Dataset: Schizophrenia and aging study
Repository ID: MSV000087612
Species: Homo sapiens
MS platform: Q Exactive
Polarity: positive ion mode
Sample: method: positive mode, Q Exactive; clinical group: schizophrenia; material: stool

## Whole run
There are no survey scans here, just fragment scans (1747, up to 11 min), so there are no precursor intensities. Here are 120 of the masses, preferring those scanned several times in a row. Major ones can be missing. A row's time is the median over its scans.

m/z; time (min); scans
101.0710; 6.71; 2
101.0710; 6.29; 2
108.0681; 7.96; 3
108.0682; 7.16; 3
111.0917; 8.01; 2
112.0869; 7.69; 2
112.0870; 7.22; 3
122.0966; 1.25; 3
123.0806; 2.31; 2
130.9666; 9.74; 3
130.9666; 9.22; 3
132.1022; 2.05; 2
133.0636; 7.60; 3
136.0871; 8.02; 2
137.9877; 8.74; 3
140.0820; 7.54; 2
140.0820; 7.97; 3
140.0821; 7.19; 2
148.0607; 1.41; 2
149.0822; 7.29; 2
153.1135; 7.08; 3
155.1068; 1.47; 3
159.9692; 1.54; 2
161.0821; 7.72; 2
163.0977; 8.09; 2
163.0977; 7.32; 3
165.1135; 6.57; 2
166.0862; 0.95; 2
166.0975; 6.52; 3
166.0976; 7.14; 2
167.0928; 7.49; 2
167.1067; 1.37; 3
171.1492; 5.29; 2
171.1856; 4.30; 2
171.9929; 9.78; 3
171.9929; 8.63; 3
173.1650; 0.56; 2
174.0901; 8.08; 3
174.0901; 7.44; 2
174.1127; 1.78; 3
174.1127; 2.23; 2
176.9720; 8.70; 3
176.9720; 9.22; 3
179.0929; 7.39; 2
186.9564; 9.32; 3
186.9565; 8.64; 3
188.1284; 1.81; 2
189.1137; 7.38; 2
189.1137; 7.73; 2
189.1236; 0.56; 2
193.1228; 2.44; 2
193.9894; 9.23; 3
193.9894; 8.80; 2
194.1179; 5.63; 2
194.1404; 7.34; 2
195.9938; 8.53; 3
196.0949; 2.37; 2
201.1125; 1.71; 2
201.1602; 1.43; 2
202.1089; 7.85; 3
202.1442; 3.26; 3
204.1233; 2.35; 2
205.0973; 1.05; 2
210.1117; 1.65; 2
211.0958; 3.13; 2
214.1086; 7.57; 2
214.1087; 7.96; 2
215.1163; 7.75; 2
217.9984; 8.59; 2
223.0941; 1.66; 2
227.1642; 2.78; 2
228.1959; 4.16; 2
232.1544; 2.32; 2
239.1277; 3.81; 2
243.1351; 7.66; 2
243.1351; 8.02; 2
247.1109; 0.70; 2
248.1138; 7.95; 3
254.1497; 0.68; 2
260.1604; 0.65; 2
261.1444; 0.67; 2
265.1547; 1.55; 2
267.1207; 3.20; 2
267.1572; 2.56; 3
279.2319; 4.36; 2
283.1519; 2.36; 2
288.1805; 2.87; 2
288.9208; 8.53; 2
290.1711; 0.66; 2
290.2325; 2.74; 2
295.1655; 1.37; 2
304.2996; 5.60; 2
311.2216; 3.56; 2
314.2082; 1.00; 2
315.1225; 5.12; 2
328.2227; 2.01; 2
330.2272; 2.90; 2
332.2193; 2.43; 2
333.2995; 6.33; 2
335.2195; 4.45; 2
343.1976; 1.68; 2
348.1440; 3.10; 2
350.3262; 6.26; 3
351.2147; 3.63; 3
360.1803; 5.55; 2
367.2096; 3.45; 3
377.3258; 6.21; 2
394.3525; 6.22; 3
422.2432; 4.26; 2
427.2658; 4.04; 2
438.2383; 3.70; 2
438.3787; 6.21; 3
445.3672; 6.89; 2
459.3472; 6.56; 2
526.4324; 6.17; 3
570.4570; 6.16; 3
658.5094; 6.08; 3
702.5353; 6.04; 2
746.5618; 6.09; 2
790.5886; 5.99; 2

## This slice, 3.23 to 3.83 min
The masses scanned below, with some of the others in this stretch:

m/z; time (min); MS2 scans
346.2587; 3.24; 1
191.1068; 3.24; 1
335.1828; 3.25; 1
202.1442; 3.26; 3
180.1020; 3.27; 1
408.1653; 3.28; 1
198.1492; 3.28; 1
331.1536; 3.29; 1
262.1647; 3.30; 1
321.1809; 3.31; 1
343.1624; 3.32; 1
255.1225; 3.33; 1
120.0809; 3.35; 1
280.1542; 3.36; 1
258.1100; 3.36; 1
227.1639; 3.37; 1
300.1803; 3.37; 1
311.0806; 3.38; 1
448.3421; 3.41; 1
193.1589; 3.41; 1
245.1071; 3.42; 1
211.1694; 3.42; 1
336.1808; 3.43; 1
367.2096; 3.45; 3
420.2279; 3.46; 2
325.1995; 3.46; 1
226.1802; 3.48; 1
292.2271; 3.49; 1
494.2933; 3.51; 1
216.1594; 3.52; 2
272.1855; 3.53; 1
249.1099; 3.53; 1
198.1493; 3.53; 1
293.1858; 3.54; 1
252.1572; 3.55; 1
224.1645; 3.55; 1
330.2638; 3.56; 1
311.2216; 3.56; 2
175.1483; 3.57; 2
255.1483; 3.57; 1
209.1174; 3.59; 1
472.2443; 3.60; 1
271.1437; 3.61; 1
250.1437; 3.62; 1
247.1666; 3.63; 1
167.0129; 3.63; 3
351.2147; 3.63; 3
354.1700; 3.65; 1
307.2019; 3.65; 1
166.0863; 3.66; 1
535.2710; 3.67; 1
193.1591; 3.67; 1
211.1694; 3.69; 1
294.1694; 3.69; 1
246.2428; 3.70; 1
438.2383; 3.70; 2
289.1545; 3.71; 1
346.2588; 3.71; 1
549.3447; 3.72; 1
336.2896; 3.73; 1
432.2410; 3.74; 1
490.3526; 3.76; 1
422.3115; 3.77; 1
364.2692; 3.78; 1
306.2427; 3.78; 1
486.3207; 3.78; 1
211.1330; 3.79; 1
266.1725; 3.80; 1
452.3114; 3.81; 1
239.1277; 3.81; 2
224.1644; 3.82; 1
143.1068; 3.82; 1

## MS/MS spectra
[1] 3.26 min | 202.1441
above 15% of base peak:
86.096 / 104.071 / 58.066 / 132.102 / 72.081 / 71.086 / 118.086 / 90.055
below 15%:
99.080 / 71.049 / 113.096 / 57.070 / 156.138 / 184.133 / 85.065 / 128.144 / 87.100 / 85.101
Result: C10H20NO3+; most likely C10H19NO3 as [M+H]+. No structure assigned. Class: Carboxylic acids and derivatives.
Peak formulas, by exact mass:
- 57.070 C4H9+ (loss of C6H11NO3)
- 58.066 C3H8N+ (loss of C7H12O3)
- 71.049 C4H7O+ (loss of C6H13NO2)
- 71.086 C5H11+ (loss of C5H9NO3)
- 72.081 C4H10N+ (loss of C6H10O3)
- 85.065 C5H9O+ (loss of C5H11NO2)
- 85.101 C6H13+ (loss of C4H7NO3)
- 86.096 C5H12N+ (loss of C5H8O3)
- 90.055 C3H8NO2+ (loss of C7H12O)
- 99.080 C6H11O+ (loss of C4H9NO2)
- 104.071 C4H10NO2+ (loss of C6H10O)
- 113.096 C7H13O+ (loss of C3H7NO2)
- 118.086 C5H12NO2+ (loss of C5H8O)
- 128.144 C8H18N+ (loss of C2H2O3)
- 132.102 C6H14NO2+ (loss of C4H6O)
- 156.138 C9H18NO+ (loss of CH2O2)
- 184.133 C10H18NO2+ (loss of H2O)
Ranked candidates for C10H19NO3 [M+H]+:
- C4:0 N-Acyl Leucine, CCCC(=O)NC(CC(C)C)C(=O)O: 12%
- 2-(hexanoylamino)butanoic acid, CCCCCC(=O)NC(CC)C(=O)O (in silico): 5%
- something else: 83%

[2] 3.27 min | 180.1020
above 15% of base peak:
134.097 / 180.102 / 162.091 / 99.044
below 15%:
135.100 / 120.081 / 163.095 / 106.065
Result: Ion formula C10H14NO2+; adduct and structure open.
Peak formulas, by exact mass:
- 99.044 C5H7O2+ (loss of C5H7N)
- 106.065 C7H8N+ (loss of C3H6O2)
- 120.081 C8H10N+ (loss of C2H4O2)
- 134.097 C9H12N+ (loss of CH2O2)
- 162.091 C10H12NO+ (loss of H2O)
- 180.102 C10H14NO2+ (precursor)

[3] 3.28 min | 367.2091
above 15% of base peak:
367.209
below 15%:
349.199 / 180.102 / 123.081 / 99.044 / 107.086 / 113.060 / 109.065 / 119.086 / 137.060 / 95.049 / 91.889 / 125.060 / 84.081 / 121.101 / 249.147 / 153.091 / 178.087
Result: Precursor loses H2O to 349.199. By mass alone: 153.091 C9H13O2+, 137.060 C8H9O2+, 125.060 C7H9O2+, 123.081 C8H11O+, 121.101 C9H13+, 119.086 C9H11+, 113.060 C6H9O2+, 109.065 C7H9O+, 107.086 C8H11+, 99.044 C5H7O2+, 95.049 C6H7O+, 84.081 C5H10N+. No formula scored well. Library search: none.

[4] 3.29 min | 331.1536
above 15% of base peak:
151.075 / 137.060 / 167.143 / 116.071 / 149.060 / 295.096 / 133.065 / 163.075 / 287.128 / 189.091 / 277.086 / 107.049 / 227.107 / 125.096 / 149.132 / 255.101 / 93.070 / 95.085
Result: C19H23O5+; most likely C19H22O5 as [M+H]+. No structure assigned.
Peak formulas, by exact mass:
- 93.070 C7H9+
- 95.085 C7H11+
- 107.049 C7H7O+
- 125.096 C8H13O+
- 133.065 C9H9O+ (loss of C10H14O4)
- 137.060 C8H9O2+ (loss of C11H14O3)
- 149.060 C9H9O2+ (loss of C10H14O3)
- 149.132 C11H17+ (loss of C8H6O5)
- 151.075 C9H11O2+ (loss of C10H12O3)
- 163.075 C10H11O2+ (loss of C9H12O3)
- 167.143 C11H19O+ (loss of C8H4O4)
- 189.091 C12H13O2+ (loss of C7H10O3)
- 227.107 C15H15O2+ (loss of C4H8O3)
- 255.101 C16H15O3+ (loss of C3H8O2)
- 287.128 C17H19O4+ (loss of C2H4O)

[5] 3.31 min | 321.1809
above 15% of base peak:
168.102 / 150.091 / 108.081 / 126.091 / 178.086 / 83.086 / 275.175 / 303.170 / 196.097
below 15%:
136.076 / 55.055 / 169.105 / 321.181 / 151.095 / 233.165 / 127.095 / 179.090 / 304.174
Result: C17H25N2O4+; most likely C17H24N2O4 as [M+H]+. No structure assigned.
Peak formulas, by exact mass:
- 55.055 C4H7+
- 83.086 C6H11+
- 108.081 C7H10N+
- 126.091 C7H12NO+ (loss of C10H13NO3)
- 136.076 C8H10NO+ (loss of C9H15NO3)
- 150.091 C9H12NO+ (loss of C8H13NO3)
- 168.102 C9H14NO2+ (loss of C8H11NO2)
- 178.086 C10H12NO2+ (loss of C7H13NO2)
- 196.097 C10H14NO3+ (loss of C7H11NO)
- 233.165 C14H21N2O+ (loss of C3H4O3)
- 275.175 C16H23N2O2+ (loss of CH2O2)
- 303.170 C17H23N2O3+ (loss of H2O)
- 321.181 C17H25N2O4+ (precursor)

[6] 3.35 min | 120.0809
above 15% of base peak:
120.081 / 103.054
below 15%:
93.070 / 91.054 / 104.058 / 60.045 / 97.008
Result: Ion formula C8H10N+; adduct and structure open.
Peak formulas, by exact mass:
- 91.054 C7H7+ (loss of CH3N)
- 93.070 C7H9+ (loss of HCN)
- 103.054 C8H7+ (loss of NH3)
- 120.081 C8H10N+ (precursor)

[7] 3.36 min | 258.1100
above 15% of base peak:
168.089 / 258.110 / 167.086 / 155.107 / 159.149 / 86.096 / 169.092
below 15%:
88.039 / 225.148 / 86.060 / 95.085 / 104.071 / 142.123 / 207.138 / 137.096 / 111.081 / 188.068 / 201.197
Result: Ion formula C13H17NNaO3+; adduct and structure open. Another ion of the same compound would help confirm this.

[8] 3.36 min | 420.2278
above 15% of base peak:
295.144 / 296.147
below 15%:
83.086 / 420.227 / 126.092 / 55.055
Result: Best ion formula, uncertain: C25H30N3O3+.
Peak formulas, by exact mass:
- 55.055 C4H7+
- 83.086 C6H11+
- 126.092 C7H12NO+
- 295.144 C18H19N2O2+ (loss of C7H11NO)
- 420.227 C25H30N3O3+ (precursor)

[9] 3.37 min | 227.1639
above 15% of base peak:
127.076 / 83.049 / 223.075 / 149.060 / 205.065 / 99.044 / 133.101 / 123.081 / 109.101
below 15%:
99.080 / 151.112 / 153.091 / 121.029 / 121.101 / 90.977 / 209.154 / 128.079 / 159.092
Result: C13H23O3+; most likely C13H22O3 as [M+H]+. No structure assigned.
Peak formulas, by exact mass:
- 83.049 C5H7O+ (loss of C8H16O2)
- 99.044 C5H7O2+ (loss of C8H16O)
- 99.080 C6H11O+ (loss of C7H12O2)
- 109.101 C8H13+ (loss of C5H10O3)
- 121.101 C9H13+ (loss of C4H10O3)
- 123.081 C8H11O+ (loss of C5H12O2)
- 127.076 C7H11O2+ (loss of C6H12O)
- 133.101 C10H13+
- 151.112 C10H15O+ (loss of C3H8O2)
- 153.091 C9H13O2+ (loss of C4H10O)
- 209.154 C13H21O2+ (loss of H2O)

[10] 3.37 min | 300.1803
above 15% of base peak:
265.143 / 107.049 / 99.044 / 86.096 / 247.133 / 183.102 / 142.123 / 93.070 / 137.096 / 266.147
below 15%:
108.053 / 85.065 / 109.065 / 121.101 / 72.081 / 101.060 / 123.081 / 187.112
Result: Ion formula C15H26NO5+; adduct and structure open.
Peak formulas, by exact mass:
- 85.065 C5H9O+
- 93.070 C7H9+
- 99.044 C5H7O2+
- 101.060 C5H9O2+ (loss of C10H17NO3)
- 107.049 C7H7O+ (loss of C8H19NO4)
- 109.065 C7H9O+ (loss of C8H17NO4)
- 121.101 C9H13+ (loss of C6H13NO5)
- 123.081 C8H11O+ (loss of C7H15NO4)
- 137.096 C9H13O+ (loss of C6H13NO4)
- 183.102 C10H15O3+ (loss of C5H11NO2)
- 187.112 C13H15O+
- 247.133 C15H19O3+ (loss of 2 H2O + NH3)
- 265.143 C15H21O4+ (loss of H2O + NH3)

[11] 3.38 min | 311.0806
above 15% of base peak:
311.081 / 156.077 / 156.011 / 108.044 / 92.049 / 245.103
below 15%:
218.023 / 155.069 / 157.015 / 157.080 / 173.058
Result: Level 2: Sulfadimethoxine | C12H14N4O4S | [M+H]+ | COc1cc(NS(=O)(=O)c2ccc(N)cc2)nc(OC)n1 The isomer Sulfadoxine (COc1ncnc(NS(=O)(=O)c2ccc(N)cc2)c1OC) fits about as well. (Benzenoids / Benzene and substituted derivatives).
Peak formulas, by exact mass:
- 92.049 C6H6N+
- 108.044 C6H6NO+
- 156.011 C6H6NO2S+ (loss of C6H9N3O2)
- 156.077 C6H10N3O2+ (loss of C6H5NO2S)
- 218.023 C6H8N3O4S+ (loss of C6H7N)
- 245.103 C12H13N4O2+ (loss of H2O2S)
- 311.081 C12H15N4O4S+ (precursor)

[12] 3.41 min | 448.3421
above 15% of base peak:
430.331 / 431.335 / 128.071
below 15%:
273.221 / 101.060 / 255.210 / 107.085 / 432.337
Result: Ion formula C27H46NO4+; adduct and structure open. Class: Steroids and steroid derivatives.
Peak formulas, by exact mass:
- 101.060 C5H9O2+
- 107.085 C8H11+
- 128.071 C6H10NO2+
- 255.210 C19H27+ (loss of C8H19NO4)
- 273.221 C19H29O+ (loss of C8H17NO3)
- 430.331 C27H44NO3+ (loss of H2O)

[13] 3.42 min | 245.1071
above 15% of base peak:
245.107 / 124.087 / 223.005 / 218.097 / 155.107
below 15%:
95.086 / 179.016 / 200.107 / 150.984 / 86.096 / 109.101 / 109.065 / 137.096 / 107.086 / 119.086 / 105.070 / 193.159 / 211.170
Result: Precursor loses HCN to 218.097. By mass alone: 155.107 C9H15O2+, 124.087 C6H10N3+, 119.086 C9H11+, 109.101 C8H13+, 109.065 C7H9O+, 107.086 C8H11+, 105.070 C8H9+, 86.096 C5H12N+. No formula scored well. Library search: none.

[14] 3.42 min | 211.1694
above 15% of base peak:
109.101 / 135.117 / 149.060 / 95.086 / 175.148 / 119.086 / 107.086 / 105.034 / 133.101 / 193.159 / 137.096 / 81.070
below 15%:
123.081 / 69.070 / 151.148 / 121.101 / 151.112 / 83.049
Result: C13H23O2+; most likely C13H22O2 as [M+H]+. No structure assigned.
Peak formulas, by exact mass:
- 69.070 C5H9+ (loss of C8H14O2)
- 81.070 C6H9+ (loss of C7H14O2)
- 83.049 C5H7O+ (loss of C8H16O)
- 95.086 C7H11+ (loss of C6H12O2)
- 107.086 C8H11+ (loss of C5H12O2)
- 109.101 C8H13+ (loss of C5H10O2)
- 121.101 C9H13+ (loss of C4H10O2)
- 123.081 C8H11O+ (loss of C5H12O)
- 133.101 C10H13+
- 135.117 C10H15+ (loss of C3H8O2)
- 137.096 C9H13O+ (loss of C4H10O)
- 151.112 C10H15O+ (loss of C3H8O)
- 151.148 C11H19+ (loss of C2H4O2)
- 175.148 C13H19+ (loss of 2 H2O)
- 193.159 C13H21O+ (loss of H2O)

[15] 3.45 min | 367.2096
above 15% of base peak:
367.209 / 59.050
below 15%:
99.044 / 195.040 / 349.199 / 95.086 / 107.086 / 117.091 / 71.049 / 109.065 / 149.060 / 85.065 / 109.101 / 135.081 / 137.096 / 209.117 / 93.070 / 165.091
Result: Best ion formula, uncertain: C18H32NaO6+. This scan alone may not settle the call.
Peak formulas, by exact mass:
- 59.050 C3H7O+
- 71.049 C4H7O+
- 85.065 C5H9O+
- 93.070 C7H9+
- 95.086 C7H11+
- 99.044 C5H7O2+
- 107.086 C8H11+
- 109.065 C7H9O+
- 109.101 C8H13+
- 117.091 C6H13O2+
- 135.081 C9H11O+
- 137.096 C9H13O+
- 149.060 C9H9O2+
- 165.091 C10H13O2+
- 209.117 C12H17O3+
- 349.199 C18H30NaO5+ (loss of H2O)
- 367.209 C18H32NaO6+ (precursor)

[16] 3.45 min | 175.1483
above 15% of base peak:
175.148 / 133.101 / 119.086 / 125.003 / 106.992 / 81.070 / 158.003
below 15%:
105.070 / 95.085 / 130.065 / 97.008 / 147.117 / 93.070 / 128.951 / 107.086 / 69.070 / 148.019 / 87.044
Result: Ion formula C13H19+; adduct and structure open.
Peak formulas, by exact mass:
- 69.070 C5H9+ (loss of C8H10)
- 81.070 C6H9+ (loss of C7H10)
- 93.070 C7H9+ (loss of C6H10)
- 95.085 C7H11+ (loss of C6H8)
- 105.070 C8H9+ (loss of C5H10)
- 107.086 C8H11+ (loss of C5H8)
- 119.086 C9H11+ (loss of C4H8)
- 133.101 C10H13+ (loss of C3H6)
- 147.117 C11H15+ (loss of C2H4)
- 175.148 C13H19+ (precursor)

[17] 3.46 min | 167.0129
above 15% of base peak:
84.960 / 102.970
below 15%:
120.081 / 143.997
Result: Reads as calcium adduct ion (CaC5H7N2O2+).

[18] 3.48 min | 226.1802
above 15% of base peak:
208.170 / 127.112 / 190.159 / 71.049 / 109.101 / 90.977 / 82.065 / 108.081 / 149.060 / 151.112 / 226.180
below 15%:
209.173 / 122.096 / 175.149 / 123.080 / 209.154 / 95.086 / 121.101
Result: C13H24NO2+; most likely C13H23NO2 as [M+H]+. No structure assigned.
Peak formulas, by exact mass:
- 71.049 C4H7O+ (loss of C9H17NO)
- 82.065 C5H8N+ (loss of C8H16O2)
- 95.086 C7H11+ (loss of C6H13NO2)
- 108.081 C7H10N+ (loss of C6H14O2)
- 109.101 C8H13+ (loss of C5H11NO2)
- 121.101 C9H13+ (loss of C4H11NO2)
- 122.096 C8H12N+ (loss of C5H12O2)
- 123.080 C8H11O+ (loss of C5H13NO)
- 127.112 C8H15O+ (loss of C5H9NO)
- 151.112 C10H15O+ (loss of C3H9NO)
- 190.159 C13H20N+ (loss of 2 H2O)
- 208.170 C13H22NO+ (loss of H2O)
- 209.154 C13H21O2+ (loss of NH3)
- 226.180 C13H24NO2+ (precursor)

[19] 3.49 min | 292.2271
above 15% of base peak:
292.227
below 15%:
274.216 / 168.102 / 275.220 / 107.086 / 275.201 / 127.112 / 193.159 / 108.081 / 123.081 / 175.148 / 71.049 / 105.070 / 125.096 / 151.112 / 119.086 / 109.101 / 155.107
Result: C18H30NO2+; most likely C18H29NO2 as [M+H]+. No structure assigned.
Peak formulas, by exact mass:
- 71.049 C4H7O+
- 105.070 C8H9+ (loss of C10H21NO2)
- 107.086 C8H11+ (loss of C10H19NO2)
- 108.081 C7H10N+ (loss of C11H20O2)
- 109.101 C8H13+ (loss of C10H17NO2)
- 119.086 C9H11+ (loss of C9H19NO2)
- 123.081 C8H11O+ (loss of C10H19NO)
- 125.096 C8H13O+ (loss of C10H17NO)
- 127.112 C8H15O+ (loss of C10H15NO)
- 151.112 C10H15O+ (loss of C8H15NO)
- 155.107 C9H15O2+ (loss of C9H15N)
- 168.102 C9H14NO2+ (loss of C9H16)
- 175.148 C13H19+ (loss of C5H11NO2)
- 193.159 C13H21O+ (loss of C5H9NO)
- 274.216 C18H28NO+ (loss of H2O)
- 275.201 C18H27O2+ (loss of NH3)
- 292.227 C18H30NO2+ (precursor)

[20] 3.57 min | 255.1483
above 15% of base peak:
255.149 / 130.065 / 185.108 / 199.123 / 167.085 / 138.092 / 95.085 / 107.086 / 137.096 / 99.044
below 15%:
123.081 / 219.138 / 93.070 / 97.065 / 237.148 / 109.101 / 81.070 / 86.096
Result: By mass alone: 138.092 C8H12NO+, 137.096 C9H13O+, 130.065 C9H8N+, 123.081 C8H11O+, 109.101 C8H13+, 107.086 C8H11+, 97.065 C6H9O+, 95.085 C7H11+, 93.070 C7H9+, 86.096 C5H12N+, 81.070 C6H9+. No formula scored well. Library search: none.

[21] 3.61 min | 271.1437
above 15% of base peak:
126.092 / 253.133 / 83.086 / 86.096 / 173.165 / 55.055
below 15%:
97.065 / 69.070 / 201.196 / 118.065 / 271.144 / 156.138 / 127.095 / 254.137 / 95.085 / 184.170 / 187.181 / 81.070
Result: C16H19N2O2+; most likely C16H18N2O2 as [M+H]+. No structure assigned.
Peak formulas, by exact mass:
- 55.055 C4H7+
- 69.070 C5H9+
- 81.070 C6H9+ (loss of C10H10N2O2)
- 83.086 C6H11+ (loss of C10H8N2O2)
- 86.096 C5H12N+ (loss of C11H7NO2)
- 95.085 C7H11+ (loss of C9H8N2O2)
- 97.065 C6H9O+ (loss of C10H10N2O)
- 118.065 C8H8N+ (loss of C8H11NO2)
- 126.092 C7H12NO+ (loss of C9H7NO)
- 253.133 C16H17N2O+ (loss of H2O)
- 271.144 C16H19N2O2+ (precursor)

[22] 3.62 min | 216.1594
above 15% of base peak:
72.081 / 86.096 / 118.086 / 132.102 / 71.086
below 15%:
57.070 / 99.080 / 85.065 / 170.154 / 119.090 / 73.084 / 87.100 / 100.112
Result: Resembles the [M+H]+ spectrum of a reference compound (CCCCCCCCC(=O)NC(CCC)C(=O)O, m/z 258.2064); the precursor differs by -C3H6. Formula C11H21NO3, [M+H]+. Reads as C3H6 fewer (shorter chain). The formula is firmer than the structure.
Peak formulas, by exact mass:
- 57.070 C4H9+ (loss of C7H13NO3)
- 71.086 C5H11+ (loss of C6H11NO3)
- 72.081 C4H10N+ (loss of C7H12O3)
- 85.065 C5H9O+ (loss of C6H13NO2)
- 86.096 C5H12N+ (loss of C6H10O3)
- 99.080 C6H11O+ (loss of C5H11NO2)
- 118.086 C5H12NO2+ (loss of C6H10O)
- 132.102 C6H14NO2+ (loss of C5H8O)
- 170.154 C10H20NO+ (loss of CH2O2)

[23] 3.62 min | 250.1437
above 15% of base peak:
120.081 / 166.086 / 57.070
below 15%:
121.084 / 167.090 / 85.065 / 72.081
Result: Ion formula C14H20NO3+; adduct and structure open. Class: Carboxylic acids and derivatives.
Peak formulas, by exact mass:
- 57.070 C4H9+ (loss of C10H11NO3)
- 72.081 C4H10N+ (loss of C10H10O3)
- 85.065 C5H9O+ (loss of C9H11NO2)
- 120.081 C8H10N+ (loss of C6H10O3)
- 166.086 C9H12NO2+ (loss of C5H8O)

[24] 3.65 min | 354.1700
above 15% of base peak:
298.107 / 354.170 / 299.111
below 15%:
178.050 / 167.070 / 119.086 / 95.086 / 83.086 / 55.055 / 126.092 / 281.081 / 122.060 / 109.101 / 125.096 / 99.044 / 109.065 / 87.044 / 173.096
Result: Best ion formula, uncertain: C21H24NO4+.
Peak formulas, by exact mass:
- 55.055 C4H7+
- 83.086 C6H11+
- 87.044 C4H7O2+
- 95.086 C7H11+
- 99.044 C5H7O2+
- 109.065 C7H9O+
- 109.101 C8H13+
- 119.086 C9H11+
- 122.060 C7H8NO+
- 125.096 C8H13O+
- 126.092 C7H12NO+
- 167.070 C9H11O3+ (loss of C12H13NO)
- 173.096 C12H13O+ (loss of C9H11NO3)
- 178.050 C9H8NO3+ (loss of C12H16O)
- 281.081 C17H13O4+ (loss of C4H11N)
- 298.107 C17H16NO4+ (loss of C4H8)
- 354.170 C21H24NO4+ (precursor)

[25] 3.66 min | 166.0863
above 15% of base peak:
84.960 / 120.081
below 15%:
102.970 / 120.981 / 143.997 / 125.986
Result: Ion formula C9H12NO2+; adduct and structure open. May be an in-source fragment. Some main peaks are unassigned, so the spectrum may be mixed.

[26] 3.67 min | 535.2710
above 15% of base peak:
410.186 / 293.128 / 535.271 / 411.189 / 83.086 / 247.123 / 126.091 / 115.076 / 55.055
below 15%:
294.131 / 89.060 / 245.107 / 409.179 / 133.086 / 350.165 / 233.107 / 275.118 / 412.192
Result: Best ion formula, uncertain: C33H35N4O3+.
Peak formulas, by exact mass:
- 55.055 C4H7+
- 83.086 C6H11+
- 115.076 C6H11O2+
- 126.091 C7H12NO+
- 233.107 C16H13N2+
- 245.107 C17H13N2+
- 247.123 C17H15N2+
- 275.118 C18H15N2O+
- 293.128 C18H17N2O2+
- 350.165 C24H20N3+ (loss of C9H15NO3)
- 410.186 C26H24N3O2+ (loss of C7H11NO)
- 535.271 C33H35N4O3+ (precursor)

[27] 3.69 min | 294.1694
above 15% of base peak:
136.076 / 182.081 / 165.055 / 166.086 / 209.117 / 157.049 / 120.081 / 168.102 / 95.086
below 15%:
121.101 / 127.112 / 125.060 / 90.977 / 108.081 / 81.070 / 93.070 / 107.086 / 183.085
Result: Ion formula C16H24NO4+; adduct and structure open. Class: Carboxylic acids and derivatives.
Peak formulas, by exact mass:
- 81.070 C6H9+
- 93.070 C7H9+
- 95.086 C7H11+ (loss of C9H13NO4)
- 107.086 C8H11+ (loss of C8H13NO4)
- 108.081 C7H10N+ (loss of C9H14O4)
- 120.081 C8H10N+ (loss of C8H14O4)
- 121.101 C9H13+ (loss of C7H11NO4)
- 125.060 C7H9O2+ (loss of C9H15NO2)
- 127.112 C8H15O+ (loss of C8H9NO3)
- 136.076 C8H10NO+ (loss of C8H14O3)
- 157.049 C7H9O4+ (loss of C9H15N)
- 165.055 C9H9O3+ (loss of C7H15NO)
- 166.086 C9H12NO2+ (loss of C7H12O2)
- 168.102 C9H14NO2+ (loss of C7H10O2)
- 182.081 C9H12NO3+ (loss of C7H12O)
- 209.117 C12H17O3+ (loss of C4H7NO)

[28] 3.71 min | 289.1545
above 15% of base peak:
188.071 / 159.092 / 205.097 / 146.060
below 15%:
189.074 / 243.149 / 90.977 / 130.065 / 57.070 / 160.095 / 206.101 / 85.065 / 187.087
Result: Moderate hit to Trp-C5:0, CCCCC(=O)NC(Cc1c[nH]c2ccccc12)C(=O)O; C16H20N2O3 as [M+H]+. The formula is firmer than the structure.
Peak formulas, by exact mass:
- 57.070 C4H9+
- 85.065 C5H9O+
- 130.065 C9H8N+ (loss of C7H13NO3)
- 146.060 C9H8NO+ (loss of C7H13NO2)
- 159.092 C10H11N2+ (loss of C6H10O3)
- 187.087 C11H11N2O+ (loss of C5H10O2)
- 188.071 C11H10NO2+ (loss of C5H11NO)
- 205.097 C11H13N2O2+ (loss of C5H8O)
- 243.149 C15H19N2O+ (loss of CH2O2)

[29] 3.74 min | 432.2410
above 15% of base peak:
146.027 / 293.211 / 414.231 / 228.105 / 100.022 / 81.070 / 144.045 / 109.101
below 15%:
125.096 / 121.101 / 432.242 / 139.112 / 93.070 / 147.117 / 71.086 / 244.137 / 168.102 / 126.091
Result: C21H38NO6S+; most likely C21H37NO6S as [M+H]+. No structure assigned.
Peak formulas, by exact mass:
- 71.086 C5H11+
- 81.070 C6H9+
- 93.070 C7H9+
- 100.022 C4H6NS+
- 109.101 C8H13+
- 121.101 C9H13+
- 125.096 C8H13O+
- 126.091 C7H12NO+
- 139.112 C9H15O+
- 144.045 C9H6NO+
- 146.027 C5H8NO2S+
- 147.117 C11H15+
- 168.102 C9H14NO2+
- 228.105 C11H18NO2S+
- 244.137 C12H22NO2S+ (loss of C9H16O4)
- 293.211 C18H29O3+ (loss of C3H9NO3S)
- 414.231 C21H36NO5S+ (loss of H2O)
- 432.242 C21H38NO6S+ (precursor)

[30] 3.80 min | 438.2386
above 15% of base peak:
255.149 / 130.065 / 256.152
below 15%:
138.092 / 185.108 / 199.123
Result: Best ion formula, uncertain: C25H32N3O4+. This scan alone may not settle the call.
Peak formulas, by exact mass:
- 130.065 C9H8N+
- 138.092 C8H12NO+
- 185.108 C12H13N2+
- 199.123 C13H15N2+
- 255.149 C16H19N2O+ (loss of C9H13NO3)

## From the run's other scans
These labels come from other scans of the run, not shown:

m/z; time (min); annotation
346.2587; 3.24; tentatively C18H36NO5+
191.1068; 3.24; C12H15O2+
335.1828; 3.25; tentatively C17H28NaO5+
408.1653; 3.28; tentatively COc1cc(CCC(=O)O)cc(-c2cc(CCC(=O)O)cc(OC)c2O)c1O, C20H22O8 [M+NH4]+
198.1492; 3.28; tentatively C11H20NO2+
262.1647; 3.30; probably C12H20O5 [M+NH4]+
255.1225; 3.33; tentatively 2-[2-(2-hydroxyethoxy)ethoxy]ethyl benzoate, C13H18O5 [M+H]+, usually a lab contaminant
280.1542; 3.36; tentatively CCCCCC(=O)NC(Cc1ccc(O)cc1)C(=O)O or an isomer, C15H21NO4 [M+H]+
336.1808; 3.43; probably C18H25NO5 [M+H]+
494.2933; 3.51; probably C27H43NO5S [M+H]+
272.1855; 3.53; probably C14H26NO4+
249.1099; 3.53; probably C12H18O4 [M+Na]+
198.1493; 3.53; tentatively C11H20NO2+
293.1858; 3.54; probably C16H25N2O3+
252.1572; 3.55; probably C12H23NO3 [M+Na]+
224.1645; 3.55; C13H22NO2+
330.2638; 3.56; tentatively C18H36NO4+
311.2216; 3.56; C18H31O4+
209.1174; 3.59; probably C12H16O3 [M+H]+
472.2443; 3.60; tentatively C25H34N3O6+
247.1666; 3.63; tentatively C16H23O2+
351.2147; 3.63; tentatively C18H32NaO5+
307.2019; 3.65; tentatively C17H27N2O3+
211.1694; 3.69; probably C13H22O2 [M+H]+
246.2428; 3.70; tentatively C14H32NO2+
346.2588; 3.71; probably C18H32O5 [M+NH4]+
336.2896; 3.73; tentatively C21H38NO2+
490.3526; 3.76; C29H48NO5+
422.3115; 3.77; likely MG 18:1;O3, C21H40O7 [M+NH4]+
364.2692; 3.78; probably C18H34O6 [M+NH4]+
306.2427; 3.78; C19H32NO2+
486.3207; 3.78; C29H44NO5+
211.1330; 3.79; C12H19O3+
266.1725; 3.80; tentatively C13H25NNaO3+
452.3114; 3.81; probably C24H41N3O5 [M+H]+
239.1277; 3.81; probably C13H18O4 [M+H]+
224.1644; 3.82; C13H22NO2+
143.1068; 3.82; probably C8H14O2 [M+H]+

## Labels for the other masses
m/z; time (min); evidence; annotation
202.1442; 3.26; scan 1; probably C10H19NO3 [M+H]+
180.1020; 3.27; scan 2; C10H14NO2+
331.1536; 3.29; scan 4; probably C19H22O5 [M+H]+
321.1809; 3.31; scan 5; probably C17H24N2O4 [M+H]+
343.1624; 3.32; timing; probably [M+Na]+ of the molecule that gives 321.1809 (C17H24N2O4)
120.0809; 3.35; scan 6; C8H10N+
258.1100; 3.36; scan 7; probably C13H17NNaO3+
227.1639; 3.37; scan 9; probably C13H22O3 [M+H]+
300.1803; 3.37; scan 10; C15H26NO5+
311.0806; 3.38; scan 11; putatively Sulfadimethoxine or an isomer, C12H14N4O4S [M+H]+, often an added standard
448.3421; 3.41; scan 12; C27H46NO4+
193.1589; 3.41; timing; probably [M+H-H2O]+ of the molecule that gives 211.1694 (C13H22O2)
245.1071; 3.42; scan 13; unknown
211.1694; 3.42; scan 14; probably C13H22O2 [M+H]+
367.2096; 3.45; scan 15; tentatively C18H32NaO6+
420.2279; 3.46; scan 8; tentatively C25H30N3O3+
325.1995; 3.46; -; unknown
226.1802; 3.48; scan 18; probably C13H23NO2 [M+H]+
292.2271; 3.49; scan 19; probably C18H29NO2 [M+H]+
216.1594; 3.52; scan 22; probably C11H21NO3 [M+H]+
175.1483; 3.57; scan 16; C13H19+
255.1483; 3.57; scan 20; unknown
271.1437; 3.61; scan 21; probably C16H18N2O2 [M+H]+
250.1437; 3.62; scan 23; C14H20NO3+
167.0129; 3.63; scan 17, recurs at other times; probably a calcium adduct ion (perhaps background, or a peak's tail)
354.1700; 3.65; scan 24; tentatively C21H24NO4+
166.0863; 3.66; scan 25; probably C9H12NO2+ (the spectrum may be mixed)
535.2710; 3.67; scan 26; tentatively C33H35N4O3+
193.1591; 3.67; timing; probably [M+H-H2O]+ of the molecule that gives 211.1694 (C13H22O2)
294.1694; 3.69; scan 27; C16H24NO4+
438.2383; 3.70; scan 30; tentatively C25H32N3O4+
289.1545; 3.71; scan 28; tentatively Trp-C5:0 or an isomer, C16H20N2O3 [M+H]+
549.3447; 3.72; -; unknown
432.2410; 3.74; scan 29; probably C21H37NO6S [M+H]+

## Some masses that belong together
- At 3.31 min, 2 masses probably come from one molecule, C17H24N2O4: 321.1809 [M+H]+ and 343.1624 [M+Na]+.
- At 3.42 min, 2 masses probably come from one molecule, C13H22O2: 211.1694 [M+H]+ and 193.1589 [M+H-H2O]+.
- At 3.69 min, 2 masses probably come from one molecule, C13H22O2: 211.1694 [M+H]+ and 193.1591 [M+H-H2O]+.